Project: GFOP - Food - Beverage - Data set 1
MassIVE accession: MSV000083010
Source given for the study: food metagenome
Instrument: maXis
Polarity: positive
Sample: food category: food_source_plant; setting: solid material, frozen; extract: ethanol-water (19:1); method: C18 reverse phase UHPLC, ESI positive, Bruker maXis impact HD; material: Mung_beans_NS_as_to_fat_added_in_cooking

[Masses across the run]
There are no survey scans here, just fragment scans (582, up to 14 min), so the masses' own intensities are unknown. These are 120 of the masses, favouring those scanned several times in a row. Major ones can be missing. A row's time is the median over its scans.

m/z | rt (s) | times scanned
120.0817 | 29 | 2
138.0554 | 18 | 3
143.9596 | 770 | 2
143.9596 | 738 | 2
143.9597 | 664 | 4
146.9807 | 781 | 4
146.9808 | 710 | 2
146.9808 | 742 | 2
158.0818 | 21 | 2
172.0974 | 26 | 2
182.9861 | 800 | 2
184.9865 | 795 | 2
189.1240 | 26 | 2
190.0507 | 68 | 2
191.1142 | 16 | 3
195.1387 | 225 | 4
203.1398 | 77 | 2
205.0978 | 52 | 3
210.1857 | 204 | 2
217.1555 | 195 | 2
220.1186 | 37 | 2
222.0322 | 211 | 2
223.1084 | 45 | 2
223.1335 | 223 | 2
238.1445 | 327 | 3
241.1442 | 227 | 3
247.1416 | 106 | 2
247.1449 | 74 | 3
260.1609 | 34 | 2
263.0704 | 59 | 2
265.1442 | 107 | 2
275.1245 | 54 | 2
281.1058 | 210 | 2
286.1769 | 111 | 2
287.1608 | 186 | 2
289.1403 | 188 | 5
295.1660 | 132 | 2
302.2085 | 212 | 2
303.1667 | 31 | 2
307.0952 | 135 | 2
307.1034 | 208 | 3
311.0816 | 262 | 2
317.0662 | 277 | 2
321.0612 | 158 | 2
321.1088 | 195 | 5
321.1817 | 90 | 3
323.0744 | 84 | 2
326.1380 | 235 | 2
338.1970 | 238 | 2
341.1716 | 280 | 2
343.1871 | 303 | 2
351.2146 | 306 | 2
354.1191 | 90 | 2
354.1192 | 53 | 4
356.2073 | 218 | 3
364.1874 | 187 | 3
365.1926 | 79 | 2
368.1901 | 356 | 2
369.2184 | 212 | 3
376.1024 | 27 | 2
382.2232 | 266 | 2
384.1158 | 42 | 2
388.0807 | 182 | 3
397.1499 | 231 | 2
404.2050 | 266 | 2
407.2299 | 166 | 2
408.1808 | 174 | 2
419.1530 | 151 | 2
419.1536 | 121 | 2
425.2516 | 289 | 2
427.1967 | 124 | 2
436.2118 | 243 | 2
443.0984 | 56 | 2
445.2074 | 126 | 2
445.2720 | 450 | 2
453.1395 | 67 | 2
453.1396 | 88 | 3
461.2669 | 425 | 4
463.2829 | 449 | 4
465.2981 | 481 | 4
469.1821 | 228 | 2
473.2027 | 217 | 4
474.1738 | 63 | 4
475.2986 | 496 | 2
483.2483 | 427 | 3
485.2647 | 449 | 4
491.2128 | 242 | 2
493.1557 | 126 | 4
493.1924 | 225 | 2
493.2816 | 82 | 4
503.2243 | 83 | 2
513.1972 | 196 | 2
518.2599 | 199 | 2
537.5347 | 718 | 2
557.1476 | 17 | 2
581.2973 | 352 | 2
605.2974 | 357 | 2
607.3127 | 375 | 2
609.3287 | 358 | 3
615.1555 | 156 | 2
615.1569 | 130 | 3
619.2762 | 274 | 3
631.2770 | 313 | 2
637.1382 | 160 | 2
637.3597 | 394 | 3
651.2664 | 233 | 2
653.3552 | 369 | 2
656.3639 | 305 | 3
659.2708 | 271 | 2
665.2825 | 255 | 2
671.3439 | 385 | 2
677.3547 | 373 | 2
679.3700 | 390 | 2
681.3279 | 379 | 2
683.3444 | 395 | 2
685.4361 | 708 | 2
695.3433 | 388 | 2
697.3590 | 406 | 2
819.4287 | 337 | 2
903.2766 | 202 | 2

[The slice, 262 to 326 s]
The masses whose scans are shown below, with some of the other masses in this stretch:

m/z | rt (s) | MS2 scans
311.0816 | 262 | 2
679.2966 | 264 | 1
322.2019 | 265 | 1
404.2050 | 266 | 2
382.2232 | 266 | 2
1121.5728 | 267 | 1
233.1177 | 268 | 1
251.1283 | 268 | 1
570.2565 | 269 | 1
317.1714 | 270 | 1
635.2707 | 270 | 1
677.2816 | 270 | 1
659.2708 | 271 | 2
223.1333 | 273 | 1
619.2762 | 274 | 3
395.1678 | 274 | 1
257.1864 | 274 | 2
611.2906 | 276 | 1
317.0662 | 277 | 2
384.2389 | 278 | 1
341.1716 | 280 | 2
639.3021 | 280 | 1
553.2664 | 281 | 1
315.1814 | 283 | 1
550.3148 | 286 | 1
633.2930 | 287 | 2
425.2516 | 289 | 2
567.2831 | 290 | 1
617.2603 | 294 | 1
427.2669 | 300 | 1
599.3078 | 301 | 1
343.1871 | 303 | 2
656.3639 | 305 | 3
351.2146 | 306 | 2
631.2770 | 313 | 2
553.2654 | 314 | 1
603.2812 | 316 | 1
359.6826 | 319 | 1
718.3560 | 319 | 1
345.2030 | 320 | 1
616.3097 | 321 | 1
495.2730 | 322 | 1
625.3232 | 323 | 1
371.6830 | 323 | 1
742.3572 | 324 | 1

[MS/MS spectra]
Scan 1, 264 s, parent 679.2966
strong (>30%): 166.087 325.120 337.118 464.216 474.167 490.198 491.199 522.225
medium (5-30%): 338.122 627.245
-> [M+H]+ of C35H42N4O10; best candidate, uncertain: Hv-NCC-1, COC(=O)C1C(=O)c2c([nH]c(Cc3[nH]c(C=O)c(C)c3CCO)c2C)C1c1[nH]c(CC2NC(=O)C(C(O)CO)=C2C)c(C)c1CCC(=O)O. Class: Tetrapyrroles and derivatives.
Assigned peaks:
166.087 = C9H12NO2+
325.120 = C18H17N2O4+
337.118 = C19H17N2O4+
464.216 = C23H32N2O8+•
474.167 = C26H24N3O6+
490.198 = C27H28N3O6+
522.225 = C28H32N3O7+
627.245 = C34H35N4O8+
Ranked candidates for C35H42N4O10 [M+H]+:
Hv-NCC-1, COC(=O)C1C(=O)c2c([nH]c(Cc3[nH]c(C=O)c(C)c3CCO)c2C)C1c1[nH]c(CC2NC(=O)C(C(O)CO)=C2C)c(C)c1CCC(=O)O: 0.65
none of these: 0.35

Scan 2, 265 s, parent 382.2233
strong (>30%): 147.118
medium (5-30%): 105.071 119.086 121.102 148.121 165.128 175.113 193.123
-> Ion formula C20H32NO6+; adduct and structure open.
Assigned peaks:
105.071 = C8H9+
119.086 = C9H11+
121.102 = C9H13+
147.118 = C11H15+
165.128 = C11H17O+
175.113 = C12H15O+
193.123 = C12H17O2+

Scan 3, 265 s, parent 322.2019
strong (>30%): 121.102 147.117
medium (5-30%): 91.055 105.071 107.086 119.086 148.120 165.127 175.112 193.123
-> Ion formula C18H28NO4+; adduct and structure open.
Assigned peaks:
91.055 = C7H7+
105.071 = C8H9+
107.086 = C8H11+
119.086 = C9H11+
121.102 = C9H13+
147.117 = C11H15+
165.127 = C11H17O+
175.112 = C12H15O+
193.123 = C12H17O2+

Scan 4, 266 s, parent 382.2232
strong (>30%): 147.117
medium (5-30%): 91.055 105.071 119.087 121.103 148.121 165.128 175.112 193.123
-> Ion formula C20H32NO6+; adduct and structure open.
Assigned peaks:
91.055 = C7H7+
105.071 = C8H9+
119.087 = C9H11+
147.117 = C11H15+
165.128 = C11H17O+
175.112 = C12H15O+
193.123 = C12H17O2+

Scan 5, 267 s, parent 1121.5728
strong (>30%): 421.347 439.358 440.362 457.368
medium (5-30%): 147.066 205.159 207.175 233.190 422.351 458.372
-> [M+H]+ of C54H88O24; a weak lead is CC1OC(OC2C(OC3C(OC4CCC5(C)C(CCC6(C)C5CC=C5C7CC(C)(C)C(O)C(OC8OC(CO)C(O)C(O)C8O)C7(C)CCC56C)C4(C)CO)OC(C(=O)O)C(O)C3O)OC(CO)C(O)C2O)C(O)C(O)C1O or something close to it. Class: Prenol lipids.
Assigned peaks:
147.066 = C6H11O4+
205.159 = C14H21O+
207.175 = C14H23O+
233.190 = C16H25O+
421.347 = C30H45O+
439.358 = C30H47O2+
457.368 = C30H49O3+

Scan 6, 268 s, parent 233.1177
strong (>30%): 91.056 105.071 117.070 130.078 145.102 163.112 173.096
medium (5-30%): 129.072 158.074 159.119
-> Likely formula C14H16O3 ([M+H]+, ion C14H17O3+).
Assigned peaks:
105.071 = C8H9+
117.070 = C9H9+
130.078 = C10H10+•
145.102 = C11H13+ loss of C3H4O3
158.074 = C11H10O+•
163.112 = C11H15O+ loss of C3H2O2
173.096 = C12H13O+ loss of C2H4O2

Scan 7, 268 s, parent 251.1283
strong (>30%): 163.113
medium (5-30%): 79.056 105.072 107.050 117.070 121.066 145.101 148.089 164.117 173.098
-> Likely formula C14H18O4 ([M+H]+, ion C14H19O4+).
Assigned peaks:
107.050 = C7H7O+
117.070 = C9H9+
121.066 = C8H9O+
145.101 = C11H13+
148.089 = C10H12O+•
163.113 = C11H15O+ loss of C3H4O3
173.098 = C12H13O+ loss of C2H6O3

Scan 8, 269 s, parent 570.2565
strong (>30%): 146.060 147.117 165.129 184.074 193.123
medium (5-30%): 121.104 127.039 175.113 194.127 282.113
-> Ranked ion formulas (unconfirmed): C27H40NO12+ 0.56. Under C27H40NO12+: fragment formulas: 282.113 C17H16NO3+, 193.123 C12H17O2+, 175.113 C12H15O+, 165.129 C11H17O+, 147.117 C11H15+, 127.039 C6H7O3+.

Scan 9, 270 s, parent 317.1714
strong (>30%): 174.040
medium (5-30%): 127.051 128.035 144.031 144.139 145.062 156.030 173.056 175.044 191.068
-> Likely formula C14H24N2O6 ([M+H]+, ion C14H25N2O6+). Class: Carboxylic acids and derivatives.
Assigned peaks:
127.051 = C5H7N2O2+
128.035 = C5H6NO3+
144.031 = C5H6NO4+
144.139 = C8H18NO+
145.062 = C5H9N2O3+
156.030 = C6H6NO4+
173.056 = C6H9N2O4+
174.040 = C6H8NO5+
191.068 = C6H11N2O5+

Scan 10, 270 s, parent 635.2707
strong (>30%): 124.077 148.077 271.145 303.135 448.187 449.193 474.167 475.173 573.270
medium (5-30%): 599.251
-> Likely formula C33H38N4O9 ([M+H]+, ion C33H39N4O9+).
Assigned peaks:
124.077 = C7H10NO+
148.077 = C9H10NO+
271.145 = C16H19N2O2+
303.135 = C16H19N2O4+
448.187 = C25H26N3O5+
449.193 = C22H29N2O8+
474.167 = C26H24N3O6+
475.173 = C23H27N2O9+
599.251 = C33H35N4O7+ loss of 2 H2O

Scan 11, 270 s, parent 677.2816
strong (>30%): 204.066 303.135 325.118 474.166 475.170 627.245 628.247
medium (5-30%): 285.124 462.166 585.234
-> Likely formula C35H40N4O10 ([M+H]+, ion C35H41N4O10+). Class: Tetrapyrroles and derivatives.
Assigned peaks:
204.066 = C11H10NO3+
285.124 = C16H17N2O3+
303.135 = C16H19N2O4+
325.118 = C18H17N2O4+
474.166 = C26H24N3O6+
627.245 = C34H35N4O8+
Ranked candidates for C35H40N4O10 [M+H]+:
Ep-PxB-3, COC(=O)C1C(=O)c2c([nH]c(Cc3[nH]c(C=O)c(C)c3CCO)c2C)C1c1[nH]c(C=C2NC(=O)C(C(O)CO)=C2C)c(C)c1CCC(=O)O (in silico): 0.11
none of these: 0.89

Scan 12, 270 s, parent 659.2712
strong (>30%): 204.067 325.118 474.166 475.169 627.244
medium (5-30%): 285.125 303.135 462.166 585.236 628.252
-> Appears at about the same time as scan 11, and together they fit one molecule, C35H40N4O10, as [M+H]+ there and [M+H-H2O]+ here. So this ion is probably C35H39N4O9+.
Assigned peaks:
204.067 = C11H10NO3+
285.125 = C16H17N2O3+
303.135 = C16H19N2O4+
325.118 = C18H17N2O4+
462.166 = C25H24N3O6+
585.236 = C32H33N4O7+ loss of C3H6O2
627.244 = C34H35N4O8+ loss of CH4O

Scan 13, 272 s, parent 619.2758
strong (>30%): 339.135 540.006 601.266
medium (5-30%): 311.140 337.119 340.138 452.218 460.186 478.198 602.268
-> Likely formula C33H38N4O8 ([M+H]+, ion C33H39N4O8+). Class: Tetrapyrroles and derivatives.
Assigned peaks:
311.140 = C18H19N2O3+
337.119 = C19H17N2O4+
339.135 = C19H19N2O4+
478.198 = C26H28N3O6+
601.266 = C33H37N4O7+ loss of H2O

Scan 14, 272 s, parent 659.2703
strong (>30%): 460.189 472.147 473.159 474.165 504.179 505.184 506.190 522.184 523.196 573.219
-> Comes out with scan 11, and the two masses fit one molecule, C35H40N4O10, as [M+H]+ there and [M+H-H2O]+ here. That would make the ion C35H39N4O9+.
Assigned peaks:
460.189 = C26H26N3O5+
472.147 = C23H24N2O9+•
504.179 = C27H26N3O7+
505.184 = C27H27N3O7+•
523.196 = C29H31O9+
573.219 = C34H29N4O5+
Ranked candidates for C35H38N4O9 [M+H]+:
COC(=O)C1C(=O)c2c([nH]c(Cc3[nH]c(C=O)c(C)c3CCO)c2C)C1c1[nH]c(C=C2NC(=O)C(C3CO3)=C2C)c(C)c1CCC(=O)O (in silico): 0.13
none of these: 0.87

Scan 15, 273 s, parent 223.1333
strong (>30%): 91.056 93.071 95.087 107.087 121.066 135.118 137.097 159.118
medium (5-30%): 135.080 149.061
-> Likely formula C13H18O3 ([M+H]+, ion C13H19O3+).
Assigned peaks:
93.071 = C7H9+
121.066 = C8H9O+
135.118 = C10H15+ loss of C3H4O3
137.097 = C9H13O+ loss of C4H6O2
149.061 = C9H9O2+ loss of C4H10O
159.118 = C12H15+ loss of CH2O2 + H2O

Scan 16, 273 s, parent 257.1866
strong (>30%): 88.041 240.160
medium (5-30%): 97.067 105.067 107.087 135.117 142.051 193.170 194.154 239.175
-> Likely formula C13H24N2O3 ([M+H]+, ion C13H25N2O3+). Class: Carboxylic acids and derivatives.
Assigned peaks:
105.067 = C3H9N2O2+
107.087 = C8H11+
135.117 = C10H15+
142.051 = C6H8NO3+
193.170 = C12H21N2+ loss of CH2O2 + H2O
194.154 = C12H20NO+ loss of CH5NO2
240.160 = C13H22NO3+ loss of NH3

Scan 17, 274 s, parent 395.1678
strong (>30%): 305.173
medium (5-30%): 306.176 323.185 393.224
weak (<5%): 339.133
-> Ranked ion formulas (unconfirmed): C16H31N2O5S2+ 0.12.

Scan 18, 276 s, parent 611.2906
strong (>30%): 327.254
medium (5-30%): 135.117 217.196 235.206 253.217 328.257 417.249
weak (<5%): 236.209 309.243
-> Best formula C33H35FN8O3 as [M+H]+; not identified further.
Assigned peaks:
135.117 = C10H15+
217.196 = C16H25+

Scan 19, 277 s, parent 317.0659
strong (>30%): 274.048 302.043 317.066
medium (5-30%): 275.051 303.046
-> Ion formula C16H13O7+; adduct and structure open.
Assigned peaks:
274.048 = C14H10O6+•
302.043 = C15H10O7+•
317.066 = C16H13O7+ (precursor)

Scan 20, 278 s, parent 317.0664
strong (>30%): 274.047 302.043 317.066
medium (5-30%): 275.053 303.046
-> Ion formula C16H13O7+; adduct and structure open.
Assigned peaks:
274.047 = C14H10O6+•
302.043 = C15H10O7+•
317.066 = C16H13O7+ (precursor)

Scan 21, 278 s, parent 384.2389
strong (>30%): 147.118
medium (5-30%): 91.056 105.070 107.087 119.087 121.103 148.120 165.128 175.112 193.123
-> Tentative composition C20H34NO6+.
Assigned peaks:
105.070 = C8H9+
107.087 = C8H11+
121.103 = C9H13+
147.118 = C11H15+
165.128 = C11H17O+
175.112 = C12H15O+
193.123 = C12H17O2+

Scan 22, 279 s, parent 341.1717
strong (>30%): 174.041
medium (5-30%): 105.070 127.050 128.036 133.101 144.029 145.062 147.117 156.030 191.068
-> Ion formula C16H25N2O6+; adduct and structure open. Class: Carboxylic acids and derivatives.
Assigned peaks:
105.070 = C8H9+
127.050 = C5H7N2O2+
133.101 = C10H13+
144.029 = C5H6NO4+
145.062 = C5H9N2O3+
147.117 = C11H15+
156.030 = C6H6NO4+
174.041 = C6H8NO5+
191.068 = C6H11N2O5+

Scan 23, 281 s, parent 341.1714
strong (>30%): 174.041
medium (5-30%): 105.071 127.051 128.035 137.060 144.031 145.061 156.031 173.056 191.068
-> Ion formula C16H25N2O6+; adduct and structure open. Class: Carboxylic acids and derivatives.
Assigned peaks:
105.071 = C8H9+
127.051 = C5H7N2O2+
128.035 = C5H6NO3+
137.060 = C8H9O2+
144.031 = C5H6NO4+
145.061 = C5H9N2O3+
173.056 = C6H9N2O4+
174.041 = C6H8NO5+
191.068 = C6H11N2O5+

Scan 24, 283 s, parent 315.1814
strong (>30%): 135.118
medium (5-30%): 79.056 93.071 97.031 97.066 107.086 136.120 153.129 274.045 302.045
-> Tentative composition C16H27O6+.
Assigned peaks:
93.071 = C7H9+
97.066 = C6H9O+
107.086 = C8H11+
135.118 = C10H15+

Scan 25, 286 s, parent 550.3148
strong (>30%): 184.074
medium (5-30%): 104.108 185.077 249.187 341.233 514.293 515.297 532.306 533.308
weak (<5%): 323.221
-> Ion formula C26H49NO9P+; adduct and structure open. Class: Glycerophospholipids.
Assigned peaks:
104.108 = C5H14NO+
184.074 = C5H15NO4P+
249.187 = C16H25O2+
323.221 = C19H31O4+
341.233 = C19H33O5+
514.293 = C26H45NO7P+ loss of 2 H2O
532.306 = C26H47NO8P+ loss of H2O

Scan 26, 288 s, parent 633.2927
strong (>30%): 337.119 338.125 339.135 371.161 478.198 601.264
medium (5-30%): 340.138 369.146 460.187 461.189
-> [M+H]+ of C34H40N4O8; best candidate, uncertain: C=CC1=C(C)C(Cc2[nH]c(C3c4[nH]c(CC5NC(=O)C(C)=C5CCO)c(C)c4C(=O)C3C(=O)OC)c(CCC(=O)O)c2C)NC1=O. Class: Tetrapyrroles and derivatives.
Assigned peaks:
337.119 = C19H17N2O4+
338.125 = C16H20NO7+
339.135 = C19H19N2O4+
369.146 = C20H21N2O5+
371.161 = C20H23N2O5+
460.187 = C26H26N3O5+
478.198 = C26H28N3O6+
Ranked candidates for C34H40N4O8 [M+H]+:
C=CC1=C(C)C(Cc2[nH]c(C3c4[nH]c(CC5NC(=O)C(C)=C5CCO)c(C)c4C(=O)C3C(=O)OC)c(CCC(=O)O)c2C)NC1=O: 0.65
none of these: 0.35

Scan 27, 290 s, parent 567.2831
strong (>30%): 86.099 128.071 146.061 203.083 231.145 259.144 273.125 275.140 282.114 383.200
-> No annotation.

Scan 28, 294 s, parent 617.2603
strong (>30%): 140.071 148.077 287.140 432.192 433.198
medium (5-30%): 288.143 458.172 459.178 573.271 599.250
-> Likely formula C33H36N4O8 ([M+H]+, ion C33H37N4O8+). Class: Tetrapyrroles and derivatives.
Assigned peaks:
140.071 = C7H10NO2+
148.077 = C9H10NO+
287.140 = C16H19N2O3+
432.192 = C25H26N3O4+
433.198 = C22H29N2O7+
458.172 = C26H24N3O5+
459.178 = C23H27N2O8+
573.271 = C32H37N4O6+ loss of CO2
599.250 = C33H35N4O7+ loss of H2O

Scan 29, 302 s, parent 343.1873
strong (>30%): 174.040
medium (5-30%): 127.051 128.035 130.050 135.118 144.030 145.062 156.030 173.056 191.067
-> Likely formula C16H26N2O6 ([M+H]+, ion C16H27N2O6+).
Assigned peaks:
127.051 = C5H7N2O2+
128.035 = C5H6NO3+
130.050 = C5H8NO3+
135.118 = C10H15+
144.030 = C5H6NO4+
145.062 = C5H9N2O3+
156.030 = C6H6NO4+
173.056 = C6H9N2O4+
174.040 = C6H8NO5+
191.067 = C6H11N2O5+

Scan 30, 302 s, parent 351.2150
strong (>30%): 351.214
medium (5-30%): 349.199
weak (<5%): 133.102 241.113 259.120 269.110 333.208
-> Tentative composition C18H32NaO5+.

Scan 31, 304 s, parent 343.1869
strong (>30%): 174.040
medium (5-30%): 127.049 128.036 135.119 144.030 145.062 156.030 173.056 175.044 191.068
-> Likely formula C16H26N2O6 ([M+H]+, ion C16H27N2O6+).
Assigned peaks:
144.030 = C5H6NO4+
145.062 = C5H9N2O3+
156.030 = C6H6NO4+
173.056 = C6H9N2O4+
174.040 = C6H8NO5+
191.068 = C6H11N2O5+

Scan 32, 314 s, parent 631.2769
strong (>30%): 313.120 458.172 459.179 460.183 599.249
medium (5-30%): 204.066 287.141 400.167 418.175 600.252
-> [M+H]+ of C34H38N4O8; best candidate, uncertain: C=CC1=C(C)C(=Cc2[nH]c(C3c4[nH]c(CC5NC(=O)C(C)=C5CCO)c(C)c4C(=O)C3C(=O)OC)c(CCC(=O)O)c2C)NC1=O. Class: Tetrapyrroles and derivatives.
Assigned peaks:
204.066 = C11H10NO3+
287.141 = C16H19N2O3+
313.120 = C17H17N2O4+
400.167 = C24H22N3O3+
458.172 = C26H24N3O5+
459.179 = C23H27N2O8+
599.249 = C33H35N4O7+ loss of CH4O
Ranked candidates for C34H38N4O8 [M+H]+:
C=CC1=C(C)C(=Cc2[nH]c(C3c4[nH]c(CC5NC(=O)C(C)=C5CCO)c(C)c4C(=O)C3C(=O)OC)c(CCC(=O)O)c2C)NC1=O: 0.66
C=CC1=C(C)C(c2[nH]c(C3c4[nH]c(Cc5[nH]c(C=O)c(C)c5CCO)c(C)c4C(=O)C3C(=O)OC)c(CCC(=O)O)c2C)NC1=O: 0.04
none of these: 0.30

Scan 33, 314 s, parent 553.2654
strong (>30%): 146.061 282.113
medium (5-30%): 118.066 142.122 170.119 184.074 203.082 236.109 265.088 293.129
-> Fragments with one fitting formula: 170.119 C9H16NO2+, 118.066 C8H8N+.

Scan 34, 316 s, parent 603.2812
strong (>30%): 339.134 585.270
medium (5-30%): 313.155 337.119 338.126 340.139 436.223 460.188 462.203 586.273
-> Tentative composition C33H39N4O7+.
Assigned peaks:
313.155 = C18H21N2O3+
337.119 = C19H17N2O4+
338.126 = C16H20NO7+
339.134 = C19H19N2O4+
460.188 = C26H26N3O5+
462.203 = C26H28N3O5+
585.270 = C33H37N4O6+ loss of H2O
Ranked candidates for C33H38N4O7 [M+H]+:
C=CC1=C(C)C(CC2=NC(=C3c4[nH]c(CC5NC(=O)C(C)=C5CC)c(C)c4C(=O)C3C(=O)O)C(CCC(=O)O)C2C)NC1=O: 0.31
none of these: 0.69

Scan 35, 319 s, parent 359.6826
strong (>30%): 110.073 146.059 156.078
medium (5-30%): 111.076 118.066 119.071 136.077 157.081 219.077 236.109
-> Fragments with one fitting formula: 136.077 C8H10NO+, 119.071 C5H11O3+, 118.066 C8H8N+. Often a marker: 136.077 (tyrosine immonium); isomers are possible.

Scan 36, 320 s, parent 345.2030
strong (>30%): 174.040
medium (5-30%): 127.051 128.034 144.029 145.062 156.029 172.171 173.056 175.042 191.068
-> Likely formula C16H28N2O6 ([M+H]+, ion C16H29N2O6+).
Assigned peaks:
127.051 = C5H7N2O2+
128.034 = C5H6NO3+
144.029 = C5H6NO4+
145.062 = C5H9N2O3+
156.029 = C6H6NO4+
172.171 = C10H22NO+
173.056 = C6H9N2O4+
174.040 = C6H8NO5+
191.068 = C6H11N2O5+

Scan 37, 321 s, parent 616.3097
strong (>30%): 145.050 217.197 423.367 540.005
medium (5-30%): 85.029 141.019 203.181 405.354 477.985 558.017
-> Fragments with one fitting formula: 85.029 C4H5O2+.

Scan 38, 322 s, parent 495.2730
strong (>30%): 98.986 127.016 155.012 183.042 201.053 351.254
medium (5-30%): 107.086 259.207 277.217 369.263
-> Probably LPG 17:2, C23H43O9P, as [M+H]+.
Assigned peaks:
107.086 = C8H11+
127.016 = C2H8O4P+
155.012 = C3H8O5P+
183.042 = C5H12O5P+
201.053 = C5H14O6P+
259.207 = C18H27O+
277.217 = C18H29O2+
351.254 = C21H35O4+

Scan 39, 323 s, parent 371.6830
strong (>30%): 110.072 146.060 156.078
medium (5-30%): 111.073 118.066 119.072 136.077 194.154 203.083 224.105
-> Fragments with one fitting formula: 136.077 C8H10NO+, 118.066 C8H8N+. Often a marker: 136.077 (tyrosine immonium); isomers are possible.

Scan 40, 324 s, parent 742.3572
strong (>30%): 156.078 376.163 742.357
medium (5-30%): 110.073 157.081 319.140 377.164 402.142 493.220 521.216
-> Ranked ion formulas (unconfirmed): C38H52N3O12+ 0.24.

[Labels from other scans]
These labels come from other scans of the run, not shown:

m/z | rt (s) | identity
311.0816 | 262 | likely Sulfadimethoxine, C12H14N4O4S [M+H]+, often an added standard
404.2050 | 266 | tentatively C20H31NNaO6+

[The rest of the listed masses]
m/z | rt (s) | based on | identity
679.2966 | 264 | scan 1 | tentatively Hv-NCC-1, C35H42N4O10 [M+H]+
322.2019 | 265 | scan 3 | C18H28NO4+
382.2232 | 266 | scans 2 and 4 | C20H32NO6+
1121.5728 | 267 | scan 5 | tentatively CC1OC(OC2C(OC3C(OC4CCC5(C)C(CCC6(C)C5CC=C5C7CC(C)(C)C(O)C(OC8OC(CO)C(O)C(O)C8O)C7(C)CCC56C)C4(C)CO)OC(C(=O)O)C(O)C3O)OC(CO)C(O)C2O)C(O)C(O)C1O or an isomer, C54H88O24 [M+H]+
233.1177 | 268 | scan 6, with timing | probably [M+H-H2O]+ of the molecule that gives 251.1283 (C14H18O4)
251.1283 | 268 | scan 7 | probably C14H18O4 [M+H]+
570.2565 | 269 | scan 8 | unlabelled
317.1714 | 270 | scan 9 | probably C14H24N2O6 [M+H]+
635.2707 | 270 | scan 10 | probably C33H38N4O9 [M+H]+
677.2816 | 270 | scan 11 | probably C35H40N4O10 [M+H]+
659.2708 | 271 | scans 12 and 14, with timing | probably [M+H-H2O]+ of the molecule that gives 677.2816 (C35H40N4O10)
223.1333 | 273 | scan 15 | probably C13H18O3 [M+H]+
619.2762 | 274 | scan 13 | probably C33H38N4O8 [M+H]+
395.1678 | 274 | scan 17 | unlabelled
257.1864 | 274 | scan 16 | probably C13H24N2O3 [M+H]+
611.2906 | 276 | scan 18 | probably C33H35FN8O3 [M+H]+
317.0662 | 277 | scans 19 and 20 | C16H13O7+
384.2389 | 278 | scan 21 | tentatively C20H34NO6+
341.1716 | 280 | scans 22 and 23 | C16H25N2O6+
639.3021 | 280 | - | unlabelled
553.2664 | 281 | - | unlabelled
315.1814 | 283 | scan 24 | tentatively C16H27O6+
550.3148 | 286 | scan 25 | C26H49NO9P+
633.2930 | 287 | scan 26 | tentatively C=CC1=C(C)C(Cc2[nH]c(C3c4[nH]c(CC5NC(=O)C(C)=C5CCO)c(C)c4C(=O)C3C(=O)OC)c(CCC(=O)O)c2C)NC1=O, C34H40N4O8 [M+H]+
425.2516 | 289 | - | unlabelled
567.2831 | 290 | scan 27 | unlabelled
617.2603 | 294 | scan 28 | probably C33H36N4O8 [M+H]+
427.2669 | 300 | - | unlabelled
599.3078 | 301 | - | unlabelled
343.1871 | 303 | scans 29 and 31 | probably C16H26N2O6 [M+H]+
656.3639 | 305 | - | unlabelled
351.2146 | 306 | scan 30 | tentatively C18H32NaO5+
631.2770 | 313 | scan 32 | tentatively C=CC1=C(C)C(=Cc2[nH]c(C3c4[nH]c(CC5NC(=O)C(C)=C5CCO)c(C)c4C(=O)C3C(=O)OC)c(CCC(=O)O)c2C)NC1=O, C34H38N4O8 [M+H]+
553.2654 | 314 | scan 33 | unlabelled
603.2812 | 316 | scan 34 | tentatively C33H39N4O7+
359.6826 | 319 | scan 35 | unlabelled
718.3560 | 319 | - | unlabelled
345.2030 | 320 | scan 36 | probably C16H28N2O6 [M+H]+
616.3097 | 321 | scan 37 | unlabelled
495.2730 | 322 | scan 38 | likely LPG 17:2, C23H43O9P [M+H]+
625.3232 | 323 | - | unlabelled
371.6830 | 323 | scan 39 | unlabelled
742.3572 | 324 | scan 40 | unlabelled

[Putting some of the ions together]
- At 268 s, 2 masses probably come from one molecule, C14H18O4: 251.1283 [M+H]+ and 233.1177 [M+H-H2O]+.
- At 270 s, 2 masses probably come from one molecule, C35H40N4O10: 677.2816 [M+H]+ and 659.2708 [M+H-H2O]+.